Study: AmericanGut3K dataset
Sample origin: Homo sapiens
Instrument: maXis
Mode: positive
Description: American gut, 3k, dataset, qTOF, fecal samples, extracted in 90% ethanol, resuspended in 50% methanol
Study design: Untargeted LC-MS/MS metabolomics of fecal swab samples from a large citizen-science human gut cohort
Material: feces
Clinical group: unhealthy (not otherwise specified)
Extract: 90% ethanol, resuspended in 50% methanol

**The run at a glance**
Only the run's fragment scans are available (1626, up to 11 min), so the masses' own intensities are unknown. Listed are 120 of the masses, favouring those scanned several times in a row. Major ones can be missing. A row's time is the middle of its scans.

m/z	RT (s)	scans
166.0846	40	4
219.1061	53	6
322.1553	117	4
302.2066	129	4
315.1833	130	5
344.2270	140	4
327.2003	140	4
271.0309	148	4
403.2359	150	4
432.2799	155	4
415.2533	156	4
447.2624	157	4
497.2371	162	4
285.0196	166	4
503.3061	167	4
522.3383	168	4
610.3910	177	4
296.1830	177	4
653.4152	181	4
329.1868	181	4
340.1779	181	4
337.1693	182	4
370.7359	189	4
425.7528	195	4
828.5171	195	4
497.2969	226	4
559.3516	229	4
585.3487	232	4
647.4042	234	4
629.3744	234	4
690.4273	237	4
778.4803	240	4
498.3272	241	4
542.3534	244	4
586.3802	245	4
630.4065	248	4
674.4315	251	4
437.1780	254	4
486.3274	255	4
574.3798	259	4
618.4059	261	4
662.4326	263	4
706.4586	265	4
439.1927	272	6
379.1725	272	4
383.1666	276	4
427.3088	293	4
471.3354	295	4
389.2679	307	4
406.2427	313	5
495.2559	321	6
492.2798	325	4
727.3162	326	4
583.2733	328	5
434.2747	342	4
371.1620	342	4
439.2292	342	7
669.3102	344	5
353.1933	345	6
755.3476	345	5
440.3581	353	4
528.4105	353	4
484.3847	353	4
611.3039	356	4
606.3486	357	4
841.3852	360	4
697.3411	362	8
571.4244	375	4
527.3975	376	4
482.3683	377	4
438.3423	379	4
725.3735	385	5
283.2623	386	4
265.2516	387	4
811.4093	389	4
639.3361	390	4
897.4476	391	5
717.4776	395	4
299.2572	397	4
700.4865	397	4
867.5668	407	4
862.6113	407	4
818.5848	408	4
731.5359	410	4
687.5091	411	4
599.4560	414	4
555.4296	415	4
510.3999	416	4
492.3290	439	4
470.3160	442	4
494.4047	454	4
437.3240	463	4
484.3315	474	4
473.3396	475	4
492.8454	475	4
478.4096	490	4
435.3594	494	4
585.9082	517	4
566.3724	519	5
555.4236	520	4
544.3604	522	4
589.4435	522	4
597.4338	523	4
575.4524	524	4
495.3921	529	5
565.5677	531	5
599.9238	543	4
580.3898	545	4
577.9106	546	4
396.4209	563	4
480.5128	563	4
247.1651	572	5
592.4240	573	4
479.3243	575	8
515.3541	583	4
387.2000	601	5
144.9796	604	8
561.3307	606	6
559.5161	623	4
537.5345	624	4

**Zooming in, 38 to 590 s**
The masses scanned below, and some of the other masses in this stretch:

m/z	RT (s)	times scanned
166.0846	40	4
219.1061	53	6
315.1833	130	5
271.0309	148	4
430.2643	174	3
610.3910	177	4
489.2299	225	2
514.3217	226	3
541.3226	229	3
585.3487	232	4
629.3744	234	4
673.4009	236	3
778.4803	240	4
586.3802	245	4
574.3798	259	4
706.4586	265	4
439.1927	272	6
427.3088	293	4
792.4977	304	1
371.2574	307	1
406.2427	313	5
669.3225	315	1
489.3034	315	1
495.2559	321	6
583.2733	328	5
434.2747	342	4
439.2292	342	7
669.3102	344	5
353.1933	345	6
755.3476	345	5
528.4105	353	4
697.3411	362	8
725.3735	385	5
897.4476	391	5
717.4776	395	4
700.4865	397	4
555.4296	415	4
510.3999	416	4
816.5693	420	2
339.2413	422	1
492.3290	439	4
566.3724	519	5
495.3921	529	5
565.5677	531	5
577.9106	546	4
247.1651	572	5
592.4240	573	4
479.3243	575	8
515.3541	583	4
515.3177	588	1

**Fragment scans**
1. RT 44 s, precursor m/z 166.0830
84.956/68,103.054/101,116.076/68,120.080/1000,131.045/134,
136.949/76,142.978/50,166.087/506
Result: Neutral losses: H2O + NH3 to 131.045. No formula scored well. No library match.

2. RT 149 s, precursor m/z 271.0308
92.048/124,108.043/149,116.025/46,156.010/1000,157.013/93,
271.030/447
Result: Level 2: sulfamethizole | C9H10N4O2S2 | [M+H]+ | n1nc(NS(=O)(=O)c2ccc(N)cc2)sc1C No standard was run, so an isomer is possible. Class: Benzenoids > Benzene and substituted derivatives.
Assigned peaks:
  108.043: C4H4N4+•
  156.010: C6H6NO2S+ from *S(=O)(=O)c1ccc(N)cc1
  271.030: C9H11N4O2S2+ precursor

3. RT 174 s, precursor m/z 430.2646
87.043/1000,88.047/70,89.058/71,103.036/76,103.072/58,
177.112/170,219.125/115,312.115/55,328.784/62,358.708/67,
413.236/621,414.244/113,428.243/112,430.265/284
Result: Likely formula C18H36O10 ([M+NH4]+, ion C18H40NO10+).
Assigned peaks:
  87.043: C4H7O2+
  219.125: C13H17NO2+•
  413.236: C18H37O10+ loss of NH3
  430.265: C18H40NO10+ precursor
Possible structures for C18H36O10 [M+NH4]+ (probability):
  CC(=O)OCCOCCOCCOCCOCCOCCOCCOCCO (in silico), p=20%
  not listed, p=80%

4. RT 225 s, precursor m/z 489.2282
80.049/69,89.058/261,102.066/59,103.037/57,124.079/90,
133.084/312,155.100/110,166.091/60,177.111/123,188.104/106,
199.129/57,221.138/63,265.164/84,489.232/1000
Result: Best ion formula, uncertain: C19H33N6O9+. The call may need more than this one scan.
Assigned peaks:
  80.049: C5H6N+
  102.066: C3H8N3O+
  199.129: C7H15N6O+
  221.138: C10H21O5+
  489.232: C19H33N6O9+ precursor
Possible structures for C19H32N6O9 [M+H]+ (probability):
  CCC(C)C(NC(=O)C(CC(N)=O)NC(=O)C(CCC(=O)O)NC(=O)C(N)CC(N)=O)C(=O)O, p=6%
  CC(C)CC(NC(=O)C(CC(N)=O)NC(=O)C(CCC(=O)O)NC(=O)C(N)CC(N)=O)C(=O)O (in silico), p=4%
  not listed, p=90%

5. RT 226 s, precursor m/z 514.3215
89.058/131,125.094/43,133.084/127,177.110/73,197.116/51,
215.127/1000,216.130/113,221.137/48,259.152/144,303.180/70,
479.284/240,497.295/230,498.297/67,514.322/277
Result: Likely formula C23H44O11 ([M+NH4]+, ion C23H48NO11+).
Assigned peaks:
  197.116: C11H17O3+
  215.127: C11H19O4+
  221.137: C10H21O5+
  259.152: C13H23O5+
  479.284: C23H43O10+ loss of H2O + NH3
  497.295: C23H45O11+ loss of NH3
  514.322: C23H48NO11+ precursor
Possible structures for C23H44O11 [M+NH4]+ (probability):
  O=C(O)CCCCCCCC(=O)OCCOCCOCCOCCOCCOCCOCCO (in silico), p=20%
  not listed, p=80%

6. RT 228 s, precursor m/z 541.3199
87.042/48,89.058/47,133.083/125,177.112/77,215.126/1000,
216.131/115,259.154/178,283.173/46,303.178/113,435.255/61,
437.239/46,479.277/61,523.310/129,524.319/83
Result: Likely formula C25H48O12 ([M+H]+, ion C25H49O12+).
Assigned peaks:
  215.126: C11H19O4+
  259.154: C13H23O5+
  303.178: C15H27O6+
  437.239: C20H37O10+
  523.310: C25H47O11+ loss of H2O
Possible structures for C25H48O12 [M+H]+ (probability):
  O=C(O)CCCCCCCC(=O)OCCOCCOCCOCCOCCOCCOCCOCCO (in silico), p=19%
  not listed, p=81%

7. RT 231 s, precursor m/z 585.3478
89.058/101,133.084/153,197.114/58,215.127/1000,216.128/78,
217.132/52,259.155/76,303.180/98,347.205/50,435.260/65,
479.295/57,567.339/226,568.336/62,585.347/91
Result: Likely formula C27H52O13 ([M+H]+, ion C27H53O13+).
Assigned peaks:
  215.127: C11H19O4+
  259.155: C13H23O5+
  303.180: C15H27O6+
  347.205: C17H31O7+
  435.260: C21H39O9+
  567.339: C27H51O12+ loss of H2O
  585.347: C27H53O13+ precursor
Possible structures for C27H52O13 [M+H]+ (probability):
  O=C(O)CCCCCCCC(=O)OCCOCCOCCOCCOCCOCCOCCOCCOCCO (in silico), p=17%
  O=C(CCCCCCCC(=O)OCCOCCOCCOCCOCCO)OCCOCCOCCOCCO (in silico), p=4%
  not listed, p=79%

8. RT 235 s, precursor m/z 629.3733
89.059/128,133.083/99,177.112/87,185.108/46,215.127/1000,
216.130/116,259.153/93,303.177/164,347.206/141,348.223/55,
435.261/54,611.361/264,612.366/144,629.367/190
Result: Likely formula C29H56O14 ([M+H]+, ion C29H57O14+).
Assigned peaks:
  89.059: C4H9O2+
  215.127: C11H19O4+
  259.153: C13H23O5+
  347.206: C17H31O7+
  435.261: C21H39O9+
  611.361: C29H55O13+ loss of H2O
  629.367: C29H57O14+ precursor
Possible structures for C29H56O14 [M+H]+ (probability):
  O=C(O)CCCCCCCC(=O)OCCOCCOCCOCCOCCOCCOCCOCCOCCOCCO (in silico), p=20%
  not listed, p=80%

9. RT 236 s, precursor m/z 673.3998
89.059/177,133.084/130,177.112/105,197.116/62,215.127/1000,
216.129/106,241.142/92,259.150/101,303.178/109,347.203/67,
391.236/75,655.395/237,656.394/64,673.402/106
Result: Likely formula C31H60O15 ([M+H]+, ion C31H61O15+).
Assigned peaks:
  89.059: C4H9O2+
  197.116: C11H17O3+
  215.127: C11H19O4+
  241.142: C13H21O4+
  303.178: C15H27O6+
  673.402: C31H61O15+ precursor
Possible structures for C31H60O15 [M+H]+ (probability):
  O=C(O)CCCCCCCC(=O)OCCOCCOCCOCCOCCOCCOCCOCCOCCOCCOCCO (in silico), p=22%
  not listed, p=78%

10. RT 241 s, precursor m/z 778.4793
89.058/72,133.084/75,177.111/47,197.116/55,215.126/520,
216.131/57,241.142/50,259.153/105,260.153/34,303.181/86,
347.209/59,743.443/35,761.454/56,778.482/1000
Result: Likely formula C35H68O17 ([M+NH4]+, ion C35H72NO17+).
Assigned peaks:
  197.116: C11H17O3+
  215.126: C11H19O4+
  241.142: C13H21O4+
  259.153: C13H23O5+
  303.181: C15H27O6+
  347.209: C20H29NO4+•
  743.443: C35H67O16+ loss of H2O + NH3
  761.454: C35H69O17+ loss of NH3
  778.482: C35H72NO17+ precursor
Possible structures for C35H68O17 [M+NH4]+ (probability):
  O=C(O)CCCCCCCC(=O)OCCOCCOCCOCCOCCOCCOCCOCCOCCOCCOCCOCCOCCO (in silico), p=22%
  not listed, p=78%

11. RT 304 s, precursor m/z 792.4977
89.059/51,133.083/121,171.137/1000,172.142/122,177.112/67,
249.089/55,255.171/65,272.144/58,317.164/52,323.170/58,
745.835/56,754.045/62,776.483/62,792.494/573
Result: Likely formula C36H70O17 ([M+NH4]+, ion C36H74NO17+). Likely class: Carboxylic acids and derivatives. This scan alone may not settle the call.
Assigned peaks:
  89.059: C4H9O2+
  171.137: C10H19O2+
  249.089: C17H13O2+
  272.144: C20H18N+
  323.170: C14H27O8+
  792.494: C36H74NO17+ precursor

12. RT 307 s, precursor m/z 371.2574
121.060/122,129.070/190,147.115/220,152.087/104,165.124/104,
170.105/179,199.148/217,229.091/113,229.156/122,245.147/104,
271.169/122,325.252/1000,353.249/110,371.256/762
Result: Ion formula C24H35O3+; adduct and structure open.
Assigned peaks:
  129.070: C10H9+
  199.148: C15H19+
  271.169: C18H23O2+
  325.252: C23H33O+ loss of CH2O2
  353.249: C24H33O2+ loss of H2O
  371.256: C24H35O3+ precursor

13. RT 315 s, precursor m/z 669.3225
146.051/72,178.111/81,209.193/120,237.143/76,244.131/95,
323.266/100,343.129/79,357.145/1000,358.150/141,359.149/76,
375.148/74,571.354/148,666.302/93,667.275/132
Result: Level 4: C35H42FN10OS+.
Assigned peaks:
  178.111: C5H16N5S+
  343.129: C19H15N6O+
  357.145: C20H17N6O+

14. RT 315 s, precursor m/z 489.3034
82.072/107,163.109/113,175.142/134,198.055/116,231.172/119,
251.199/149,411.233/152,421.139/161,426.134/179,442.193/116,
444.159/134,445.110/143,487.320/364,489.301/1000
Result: No formula scored well. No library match.

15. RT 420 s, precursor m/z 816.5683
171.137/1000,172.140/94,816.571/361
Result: Likely formula C40H78O15 ([M+NH4]+, ion C40H82NO15+).
Assigned peaks:
  171.137: C10H19O2+
  816.571: C40H82NO15+ precursor
Possible structures for C40H78O15 [M+NH4]+ (probability):
  CCCCCCCC(=O)OCCOCCOCCOCCOCCOCCOCCOCCOCCOCCOCCOCCOC(=O)CCCCCCC, p=43%
  CCCCCCCCCC(=O)OCCOCCOCCOCCOCCOCCOCCOCCOCCOCCOCCOCCOC(=O)CCCCC, p=12%
  CCCCC(CC)C(=O)OCCOCCOCCOCCOCCOCCOCCOCCOCCOCCOCCOCCOC(=O)C(CC)CCCC, p=11%
  CCCCCCCC(=O)OCCOCCOCCOCCOCCOCCOCCOCCOCCOCCOCCOCCOC(=O)C(CC)CCCC, p=9%
  not listed, p=25%

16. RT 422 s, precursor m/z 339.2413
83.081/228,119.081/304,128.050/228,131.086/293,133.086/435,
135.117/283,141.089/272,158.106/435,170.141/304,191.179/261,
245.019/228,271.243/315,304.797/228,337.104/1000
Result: Fragments with one fitting formula: 135.117 C10H15+, 133.086 C6H13O3+, 131.086 C10H11+, 128.050 C9H6N+, 119.081 C4H11N2O2+. Often a marker: 133.086 (polyethylene glycol unit); isomers are possible. No formula scored well. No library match.

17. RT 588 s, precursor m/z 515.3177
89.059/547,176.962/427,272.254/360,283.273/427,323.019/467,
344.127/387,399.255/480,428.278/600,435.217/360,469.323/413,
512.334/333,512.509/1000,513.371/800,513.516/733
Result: Fragments with one fitting formula: 89.059 C4H9O2+. Often a marker: 89.059 (polyethylene glycol unit); isomers are possible. No formula scored well. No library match.

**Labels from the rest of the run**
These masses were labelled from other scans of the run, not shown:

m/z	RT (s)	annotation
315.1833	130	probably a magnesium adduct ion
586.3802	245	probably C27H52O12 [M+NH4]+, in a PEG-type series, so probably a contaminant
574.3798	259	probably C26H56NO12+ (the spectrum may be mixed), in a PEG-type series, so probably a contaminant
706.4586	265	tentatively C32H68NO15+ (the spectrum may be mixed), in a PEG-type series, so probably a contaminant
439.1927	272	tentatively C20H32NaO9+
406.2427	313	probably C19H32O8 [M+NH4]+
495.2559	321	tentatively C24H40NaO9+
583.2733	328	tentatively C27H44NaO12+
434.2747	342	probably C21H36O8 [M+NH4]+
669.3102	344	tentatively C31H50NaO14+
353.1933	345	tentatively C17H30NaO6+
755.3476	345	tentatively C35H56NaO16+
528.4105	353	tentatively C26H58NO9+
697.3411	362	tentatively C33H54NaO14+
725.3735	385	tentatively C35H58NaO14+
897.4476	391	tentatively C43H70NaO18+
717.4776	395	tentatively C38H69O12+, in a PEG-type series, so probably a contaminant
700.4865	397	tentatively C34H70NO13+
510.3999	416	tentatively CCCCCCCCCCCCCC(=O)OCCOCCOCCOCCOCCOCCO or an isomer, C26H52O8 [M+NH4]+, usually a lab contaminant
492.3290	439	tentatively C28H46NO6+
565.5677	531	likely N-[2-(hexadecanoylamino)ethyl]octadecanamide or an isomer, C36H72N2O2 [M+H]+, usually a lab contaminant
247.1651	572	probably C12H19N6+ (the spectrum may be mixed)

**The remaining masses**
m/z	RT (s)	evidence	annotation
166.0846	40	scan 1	unassigned
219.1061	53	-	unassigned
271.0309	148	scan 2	putatively sulfamethizole, C9H10N4O2S2 [M+H]+, often an added standard
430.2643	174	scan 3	probably C18H36O10 [M+NH4]+
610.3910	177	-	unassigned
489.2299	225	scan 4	tentatively C19H33N6O9+
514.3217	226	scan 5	probably C23H44O11 [M+NH4]+
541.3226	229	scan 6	probably C25H48O12 [M+H]+, in a PEG-type series, so probably a contaminant
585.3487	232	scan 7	probably C27H52O13 [M+H]+, in a PEG-type series, so probably a contaminant
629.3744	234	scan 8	probably C29H56O14 [M+H]+, in a PEG-type series, so probably a contaminant
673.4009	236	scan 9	probably C31H60O15 [M+H]+, in a PEG-type series, so probably a contaminant
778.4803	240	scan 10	probably C35H68O17 [M+NH4]+, in a PEG-type series, so probably a contaminant
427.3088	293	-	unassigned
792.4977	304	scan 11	probably C36H70O17 [M+NH4]+
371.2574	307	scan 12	C24H35O3+
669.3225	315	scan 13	C35H42FN10OS+
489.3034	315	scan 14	unassigned
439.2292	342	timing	probably [M+Na]+ of the molecule that gives 434.2747 (C21H36O8)
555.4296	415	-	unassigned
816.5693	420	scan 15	probably C40H78O15 [M+NH4]+
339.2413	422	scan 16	unassigned
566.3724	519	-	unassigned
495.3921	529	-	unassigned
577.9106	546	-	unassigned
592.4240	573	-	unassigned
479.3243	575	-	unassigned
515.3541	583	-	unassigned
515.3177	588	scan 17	unassigned

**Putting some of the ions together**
- At 342 s, 2 masses probably come from one molecule, C21H36O8: 434.2747 [M+NH4]+ and 439.2292 [M+Na]+.